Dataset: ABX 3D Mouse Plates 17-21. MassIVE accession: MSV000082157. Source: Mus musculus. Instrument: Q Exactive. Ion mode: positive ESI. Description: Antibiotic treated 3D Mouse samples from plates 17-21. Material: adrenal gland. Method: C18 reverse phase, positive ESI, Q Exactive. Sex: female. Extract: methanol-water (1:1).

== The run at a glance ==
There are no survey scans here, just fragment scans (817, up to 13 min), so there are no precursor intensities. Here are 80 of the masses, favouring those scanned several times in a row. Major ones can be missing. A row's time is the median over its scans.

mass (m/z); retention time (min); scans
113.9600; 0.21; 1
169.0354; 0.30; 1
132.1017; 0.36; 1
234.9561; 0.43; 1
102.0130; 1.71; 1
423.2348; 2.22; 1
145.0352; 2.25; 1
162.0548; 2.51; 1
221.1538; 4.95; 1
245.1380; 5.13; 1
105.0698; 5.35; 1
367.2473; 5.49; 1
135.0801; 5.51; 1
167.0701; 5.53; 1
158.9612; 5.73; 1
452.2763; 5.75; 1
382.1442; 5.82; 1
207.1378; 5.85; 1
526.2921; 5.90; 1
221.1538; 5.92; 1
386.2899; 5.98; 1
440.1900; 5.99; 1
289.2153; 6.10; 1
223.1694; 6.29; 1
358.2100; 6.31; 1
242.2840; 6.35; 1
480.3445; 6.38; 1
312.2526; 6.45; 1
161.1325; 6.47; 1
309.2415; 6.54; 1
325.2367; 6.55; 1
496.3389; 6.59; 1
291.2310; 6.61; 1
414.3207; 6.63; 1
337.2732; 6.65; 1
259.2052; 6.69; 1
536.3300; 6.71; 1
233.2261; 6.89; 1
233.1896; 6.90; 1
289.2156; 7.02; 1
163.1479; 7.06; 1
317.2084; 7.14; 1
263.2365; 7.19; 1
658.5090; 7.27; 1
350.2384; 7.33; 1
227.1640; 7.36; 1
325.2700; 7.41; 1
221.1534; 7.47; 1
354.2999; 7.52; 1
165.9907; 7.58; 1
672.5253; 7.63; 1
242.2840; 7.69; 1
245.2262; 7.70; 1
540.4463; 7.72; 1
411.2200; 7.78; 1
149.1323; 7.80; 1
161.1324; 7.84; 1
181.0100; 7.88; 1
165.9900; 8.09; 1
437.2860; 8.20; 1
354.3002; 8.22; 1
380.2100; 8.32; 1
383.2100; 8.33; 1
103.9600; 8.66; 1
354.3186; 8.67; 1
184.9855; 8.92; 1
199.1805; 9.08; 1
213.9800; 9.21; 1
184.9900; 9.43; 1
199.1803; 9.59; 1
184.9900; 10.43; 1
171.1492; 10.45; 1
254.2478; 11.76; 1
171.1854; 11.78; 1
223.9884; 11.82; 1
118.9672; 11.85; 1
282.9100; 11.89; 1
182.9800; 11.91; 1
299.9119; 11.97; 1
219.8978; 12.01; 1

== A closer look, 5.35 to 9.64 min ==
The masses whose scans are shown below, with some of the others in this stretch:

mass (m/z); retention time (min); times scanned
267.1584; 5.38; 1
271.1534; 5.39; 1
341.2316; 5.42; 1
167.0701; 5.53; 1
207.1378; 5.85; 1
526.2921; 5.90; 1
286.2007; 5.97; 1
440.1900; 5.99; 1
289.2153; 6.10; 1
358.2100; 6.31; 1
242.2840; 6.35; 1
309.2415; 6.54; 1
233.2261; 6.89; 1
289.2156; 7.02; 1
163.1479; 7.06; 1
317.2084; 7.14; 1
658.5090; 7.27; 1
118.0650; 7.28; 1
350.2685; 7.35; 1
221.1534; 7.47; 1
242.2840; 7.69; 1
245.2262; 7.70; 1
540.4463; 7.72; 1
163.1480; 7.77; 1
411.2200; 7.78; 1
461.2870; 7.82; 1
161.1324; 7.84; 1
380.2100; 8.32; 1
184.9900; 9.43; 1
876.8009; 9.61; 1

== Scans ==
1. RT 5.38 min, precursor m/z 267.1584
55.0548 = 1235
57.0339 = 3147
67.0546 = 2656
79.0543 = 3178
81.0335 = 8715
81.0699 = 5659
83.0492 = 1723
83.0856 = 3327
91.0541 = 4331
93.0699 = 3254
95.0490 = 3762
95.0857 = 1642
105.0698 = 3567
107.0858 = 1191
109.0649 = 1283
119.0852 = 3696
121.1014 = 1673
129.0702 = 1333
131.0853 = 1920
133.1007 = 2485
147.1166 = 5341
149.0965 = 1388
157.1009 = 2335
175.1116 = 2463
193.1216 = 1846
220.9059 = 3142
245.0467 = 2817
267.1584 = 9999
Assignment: The ion is C15H23O4+. Estimated probability 0.90.
Annotated peaks: 55.0548 C4H7+ | 57.0339 C3H5O+ | 67.0546 C5H7+ | 79.0543 C6H7+ loss of C9H16O4 | 81.0335 C5H5O+ loss of C10H18O3 | 81.0699 C6H9+ loss of C9H14O4 | 83.0492 C5H7O+ loss of C10H16O3 | 83.0856 C6H11+ loss of C9H12O4 | 91.0541 C7H7+ loss of C8H16O4 | 93.0699 C7H9+ loss of C8H14O4 | 95.0490 C6H7O+ loss of C9H16O3 | 95.0857 C7H11+ loss of C8H12O4 | 105.0698 C8H9+ loss of C7H14O4 | 107.0858 C8H11+ loss of C7H12O4 | 109.0649 C7H9O+ loss of C8H14O3 | 119.0852 C9H11+ loss of C6H12O4 | 121.1014 C9H13+ loss of C6H10O4 | 129.0702 C10H9+ | 131.0853 C10H11+ loss of C5H12O4 | 133.1007 C10H13+ loss of C5H10O4 | 147.1166 C11H15+ loss of C4H8O4 | 149.0965 C10H13O+ loss of C5H10O3 | 157.1009 C12H13+ | 175.1116 C12H15O+ loss of C3H8O3 | 193.1216 C12H17O2+ loss of C3H6O2 | 267.1584 C15H23O4+ precursor
Chance of each structure for C15H24O5 [M+H-H2O]+: 0.13 O=C(CCCCCCCc1ccco1)OCC(O)CO (in silico) | 0.06 CCC=CCC1C(=O)CCC1CC(=O)OCC(O)CO | 0.81 something else

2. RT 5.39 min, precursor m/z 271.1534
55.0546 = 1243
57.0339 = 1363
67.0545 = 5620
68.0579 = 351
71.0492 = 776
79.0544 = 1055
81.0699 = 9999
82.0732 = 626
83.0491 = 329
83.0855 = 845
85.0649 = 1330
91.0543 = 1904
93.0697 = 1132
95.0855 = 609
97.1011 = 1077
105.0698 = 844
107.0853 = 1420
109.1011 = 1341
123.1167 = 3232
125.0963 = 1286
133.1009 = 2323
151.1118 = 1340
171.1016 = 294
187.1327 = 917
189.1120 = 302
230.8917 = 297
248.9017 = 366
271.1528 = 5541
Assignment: Tentative composition C14H23O5+. Estimated probability 0.74.
Annotated peaks: 55.0546 C4H7+ | 57.0339 C3H5O+ | 67.0545 C5H7+ | 71.0492 C4H7O+ | 79.0544 C6H7+ loss of C8H16O5 | 81.0699 C6H9+ loss of C8H14O5 | 83.0855 C6H11+ loss of C8H12O5 | 85.0649 C5H9O+ loss of C9H14O4 | 91.0543 C7H7+ loss of C7H16O5 | 93.0697 C7H9+ loss of C7H14O5 | 95.0855 C7H11+ loss of C7H12O5 | 97.1011 C7H13+ loss of C7H10O5 | 105.0698 C8H9+ loss of C6H14O5 | 107.0853 C8H11+ loss of C6H12O5 | 109.1011 C8H13+ loss of C6H10O5 | 123.1167 C9H15+ loss of C5H8O5 | 125.0963 C8H13O+ loss of C6H10O4 | 133.1009 C10H13+ loss of C4H10O5 | 151.1118 C10H15O+ loss of C4H8O4 | 187.1327 C10H19O3+ loss of C4H4O2 | 271.1528 C14H23O5+ precursor

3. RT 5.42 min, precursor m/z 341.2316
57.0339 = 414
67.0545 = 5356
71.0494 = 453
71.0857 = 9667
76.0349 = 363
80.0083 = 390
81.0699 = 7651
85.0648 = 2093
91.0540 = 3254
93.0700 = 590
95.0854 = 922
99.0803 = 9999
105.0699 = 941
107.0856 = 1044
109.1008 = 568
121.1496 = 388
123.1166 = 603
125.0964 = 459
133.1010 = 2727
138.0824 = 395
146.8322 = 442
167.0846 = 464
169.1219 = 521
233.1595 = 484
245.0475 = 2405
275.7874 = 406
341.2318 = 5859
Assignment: The ion is C19H33O5+. Another ion of the same compound would help confirm this. Estimated probability 0.97.
Annotated peaks: 57.0339 C3H5O+ | 67.0545 C5H7+ | 71.0494 C4H7O+ | 71.0857 C5H11+ | 81.0699 C6H9+ | 85.0648 C5H9O+ | 91.0540 C7H7+ | 93.0700 C7H9+ | 95.0854 C7H11+ | 99.0803 C6H11O+ | 105.0699 C8H9+ | 107.0856 C8H11+ | 109.1008 C8H13+ | 123.1166 C9H15+ | 125.0964 C8H13O+ | 133.1010 C10H13+ | 167.0846 C13H11+ | 169.1219 C10H17O2+ loss of C9H16O3 | 341.2318 C19H33O5+ precursor

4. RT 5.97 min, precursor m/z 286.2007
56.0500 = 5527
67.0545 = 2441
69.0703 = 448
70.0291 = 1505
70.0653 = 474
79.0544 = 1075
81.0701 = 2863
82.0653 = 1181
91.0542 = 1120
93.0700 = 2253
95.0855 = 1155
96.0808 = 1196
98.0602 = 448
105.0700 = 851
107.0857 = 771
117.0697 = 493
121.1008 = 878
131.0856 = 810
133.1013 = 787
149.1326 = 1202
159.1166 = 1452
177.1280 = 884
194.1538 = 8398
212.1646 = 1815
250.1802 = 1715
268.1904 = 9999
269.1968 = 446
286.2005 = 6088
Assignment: The ion is C15H28NO4+. Estimated probability 0.99.
Annotated peaks: 56.0500 C3H6N+ | 67.0545 C5H7+ | 69.0703 C5H9+ | 70.0291 C3H4NO+ | 70.0653 C4H8N+ | 79.0544 C6H7+ | 81.0701 C6H9+ | 82.0653 C5H8N+ | 91.0542 C7H7+ | 93.0700 C7H9+ loss of C8H19NO4 | 95.0855 C7H11+ loss of C8H17NO4 | 96.0808 C6H10N+ loss of C9H18O4 | 98.0602 C5H8NO+ loss of C10H20O3 | 105.0700 C8H9+ | 107.0857 C8H11+ loss of C7H17NO4 | 117.0697 C9H9+ | 121.1008 C9H13+ loss of C6H15NO4 | 131.0856 C10H11+ | 133.1013 C10H13+ | 149.1326 C11H17+ loss of C4H11NO4 | 159.1166 C12H15+ | 177.1280 C12H17O+ | 194.1538 C12H20NO+ loss of C3H8O3 | 212.1646 C12H22NO2+ loss of C3H6O2 | 250.1802 C15H24NO2+ loss of 2 H2O | 268.1904 C15H26NO3+ loss of H2O | 286.2005 C15H28NO4+ precursor

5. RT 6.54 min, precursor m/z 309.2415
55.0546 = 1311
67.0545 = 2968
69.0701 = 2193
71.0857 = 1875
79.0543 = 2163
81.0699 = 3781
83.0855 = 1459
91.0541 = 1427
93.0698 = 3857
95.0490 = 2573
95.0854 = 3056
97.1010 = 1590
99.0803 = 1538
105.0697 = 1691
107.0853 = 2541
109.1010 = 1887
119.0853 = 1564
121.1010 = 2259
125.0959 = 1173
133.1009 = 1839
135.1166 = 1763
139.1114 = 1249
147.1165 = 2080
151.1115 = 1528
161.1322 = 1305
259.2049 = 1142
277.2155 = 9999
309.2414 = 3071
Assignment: Level 3: related to FA 18:3;O, with +CH2 (+14.0157 Da). Ion C19H33O3+, neutral C19H32O3. Most simply one more CH2 (methylated form or homolog), position undetermined. The scaffold is a hypothesis.
Annotated peaks: 55.0546 C4H7+ | 67.0545 C5H7+ | 69.0701 C5H9+ | 71.0857 C5H11+ | 79.0543 C6H7+ | 81.0699 C6H9+ | 83.0855 C6H11+ | 91.0541 C7H7+ | 93.0698 C7H9+ | 95.0490 C6H7O+ | 95.0854 C7H11+ | 97.1010 C7H13+ | 99.0803 C6H11O+ | 105.0697 C8H9+ | 107.0853 C8H11+ | 109.1010 C8H13+ | 119.0853 C9H11+ loss of C10H22O3 | 121.1010 C9H13+ loss of C10H20O3 | 125.0959 C8H13O+ loss of C11H20O2 | 133.1009 C10H13+ loss of C9H20O3 | 135.1166 C10H15+ loss of C9H18O3 | 139.1114 C9H15O+ loss of C10H18O2 | 147.1165 C11H15+ loss of C8H18O3 | 151.1115 C10H15O+ loss of C9H18O2 | 161.1322 C12H17+ loss of C7H16O3 | 259.2049 C18H27O+ | 277.2155 C18H29O2+ loss of CH4O | 309.2414 C19H33O3+ precursor

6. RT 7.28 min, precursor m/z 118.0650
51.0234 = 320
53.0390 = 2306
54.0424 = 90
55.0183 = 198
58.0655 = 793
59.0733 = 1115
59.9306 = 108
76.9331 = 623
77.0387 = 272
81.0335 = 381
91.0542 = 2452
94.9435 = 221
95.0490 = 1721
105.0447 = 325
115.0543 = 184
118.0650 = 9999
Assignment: The ion is C8H8N+. Estimated probability 0.98.
Annotated peaks: 51.0234 C4H3+ loss of C4H5N | 53.0390 C4H5+ loss of C4H3N | 77.0387 C6H5+ loss of C2H3N | 91.0542 C7H7+ loss of HCN | 118.0650 C8H8N+ precursor

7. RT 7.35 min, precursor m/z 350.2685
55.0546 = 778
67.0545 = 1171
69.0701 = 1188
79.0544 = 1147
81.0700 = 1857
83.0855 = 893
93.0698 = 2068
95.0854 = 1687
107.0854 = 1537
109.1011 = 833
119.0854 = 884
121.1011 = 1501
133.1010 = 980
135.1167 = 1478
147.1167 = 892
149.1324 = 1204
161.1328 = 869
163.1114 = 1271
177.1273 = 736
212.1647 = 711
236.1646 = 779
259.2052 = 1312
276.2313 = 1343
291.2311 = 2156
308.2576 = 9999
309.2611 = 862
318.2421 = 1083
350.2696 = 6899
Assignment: The ion is C21H36NO3+. Estimated probability 1.00.
Annotated peaks: 55.0546 C4H7+ | 67.0545 C5H7+ | 69.0701 C5H9+ | 79.0544 C6H7+ | 81.0700 C6H9+ | 83.0855 C6H11+ | 93.0698 C7H9+ | 95.0854 C7H11+ | 107.0854 C8H11+ | 109.1011 C8H13+ | 119.0854 C9H11+ | 121.1011 C9H13+ | 133.1010 C10H13+ | 135.1167 C10H15+ | 147.1167 C11H15+ | 149.1324 C11H17+ | 161.1328 C12H17+ loss of C9H19NO3 | 163.1114 C11H15O+ loss of C10H21NO2 | 177.1273 C12H17O+ loss of C9H19NO2 | 212.1647 C12H22NO2+ loss of C9H14O | 236.1646 C14H22NO2+ loss of C7H14O | 259.2052 C18H27O+ loss of C3H9NO2 | 276.2313 C18H30NO+ loss of C3H6O2 | 291.2311 C19H31O2+ loss of C2H5NO | 308.2576 C19H34NO2+ loss of C2H2O | 318.2421 C20H32NO2+ loss of CH4O | 350.2696 C21H36NO3+ precursor

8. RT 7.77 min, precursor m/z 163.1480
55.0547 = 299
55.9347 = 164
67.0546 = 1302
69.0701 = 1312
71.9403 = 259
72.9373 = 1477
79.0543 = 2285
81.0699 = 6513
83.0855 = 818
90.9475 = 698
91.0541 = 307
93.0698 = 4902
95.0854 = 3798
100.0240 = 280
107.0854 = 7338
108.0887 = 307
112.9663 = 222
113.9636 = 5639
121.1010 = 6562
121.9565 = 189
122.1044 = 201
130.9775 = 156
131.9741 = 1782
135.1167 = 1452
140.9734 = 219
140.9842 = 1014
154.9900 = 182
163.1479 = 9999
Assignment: The ion is C12H19+. Estimated probability 0.99.
Annotated peaks: 55.0547 C4H7+ loss of C8H12 | 67.0546 C5H7+ loss of C7H12 | 69.0701 C5H9+ loss of C7H10 | 79.0543 C6H7+ loss of C6H12 | 81.0699 C6H9+ loss of C6H10 | 83.0855 C6H11+ loss of C6H8 | 91.0541 C7H7+ loss of C5H12 | 93.0698 C7H9+ loss of C5H10 | 95.0854 C7H11+ loss of C5H8 | 107.0854 C8H11+ loss of C4H8 | 121.1010 C9H13+ loss of C3H6 | 135.1167 C10H15+ loss of C2H4 | 163.1479 C12H19+ precursor

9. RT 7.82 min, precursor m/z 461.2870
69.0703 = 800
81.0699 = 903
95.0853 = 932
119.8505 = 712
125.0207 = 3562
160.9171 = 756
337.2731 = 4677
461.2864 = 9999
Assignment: C25H42NaO6+; most likely C25H42O6 as [M+Na]+. No structure assigned. Estimated probability 0.94.
Annotated peaks: 69.0703 C5H9+ | 81.0699 C6H9+ | 95.0853 C7H11+ | 125.0207 C4H6NaO3+ | 337.2731 C21H37O3+ loss of C4H5NaO3 | 461.2864 C25H42NaO6+ precursor

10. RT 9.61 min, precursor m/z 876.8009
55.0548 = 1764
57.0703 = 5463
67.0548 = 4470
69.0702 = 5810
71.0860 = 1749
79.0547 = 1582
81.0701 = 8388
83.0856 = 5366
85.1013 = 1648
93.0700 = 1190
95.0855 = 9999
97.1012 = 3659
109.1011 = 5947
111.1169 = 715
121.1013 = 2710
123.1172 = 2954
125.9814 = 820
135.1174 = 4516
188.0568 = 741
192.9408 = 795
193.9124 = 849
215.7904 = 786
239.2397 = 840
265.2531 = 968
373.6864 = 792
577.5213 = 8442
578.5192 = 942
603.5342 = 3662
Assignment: triacylglycerol; TG 52:2; C55H102O6; [M+NH4]+.
Annotated peaks: 55.0548 C4H7+ | 57.0703 C4H9+ | 67.0548 C5H7+ | 69.0702 C5H9+ | 71.0860 C5H11+ | 79.0547 C6H7+ | 81.0701 C6H9+ | 83.0856 C6H11+ | 85.1013 C6H13+ | 93.0700 C7H9+ | 95.0855 C7H11+ | 97.1012 C7H13+ | 109.1011 C8H13+ | 111.1169 C8H15+ | 121.1013 C9H13+ | 123.1172 C9H15+ | 125.9814 C4NO4+ | 135.1174 C10H15+ | 265.2531 C18H33O+ | 603.5342 C39H71O4+

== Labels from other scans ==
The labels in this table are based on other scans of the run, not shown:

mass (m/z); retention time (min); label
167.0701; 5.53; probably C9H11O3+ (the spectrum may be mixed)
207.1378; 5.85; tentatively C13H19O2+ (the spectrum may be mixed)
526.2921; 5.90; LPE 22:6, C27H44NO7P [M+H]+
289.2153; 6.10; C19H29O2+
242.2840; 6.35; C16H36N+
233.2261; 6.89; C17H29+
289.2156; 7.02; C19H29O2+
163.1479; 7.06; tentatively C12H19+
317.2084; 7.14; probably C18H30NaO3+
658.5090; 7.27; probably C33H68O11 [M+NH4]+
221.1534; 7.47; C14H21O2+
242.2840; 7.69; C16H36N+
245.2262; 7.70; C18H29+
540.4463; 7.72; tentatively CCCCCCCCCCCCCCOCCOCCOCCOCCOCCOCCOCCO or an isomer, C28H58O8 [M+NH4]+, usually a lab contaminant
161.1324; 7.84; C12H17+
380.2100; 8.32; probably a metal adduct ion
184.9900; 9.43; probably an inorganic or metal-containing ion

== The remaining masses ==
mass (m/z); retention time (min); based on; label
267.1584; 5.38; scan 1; C15H23O4+
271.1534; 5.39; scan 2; tentatively C14H23O5+
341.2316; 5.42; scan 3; probably C19H33O5+
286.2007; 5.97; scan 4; C15H28NO4+
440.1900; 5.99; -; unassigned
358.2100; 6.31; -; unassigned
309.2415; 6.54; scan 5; C19H33O3+
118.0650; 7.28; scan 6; C8H8N+
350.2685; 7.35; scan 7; C21H36NO3+
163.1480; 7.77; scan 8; C12H19+
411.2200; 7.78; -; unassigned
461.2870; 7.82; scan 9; probably C25H42O6 [M+Na]+
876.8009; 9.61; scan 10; TG 52:2, C55H102O6 [M+NH4]+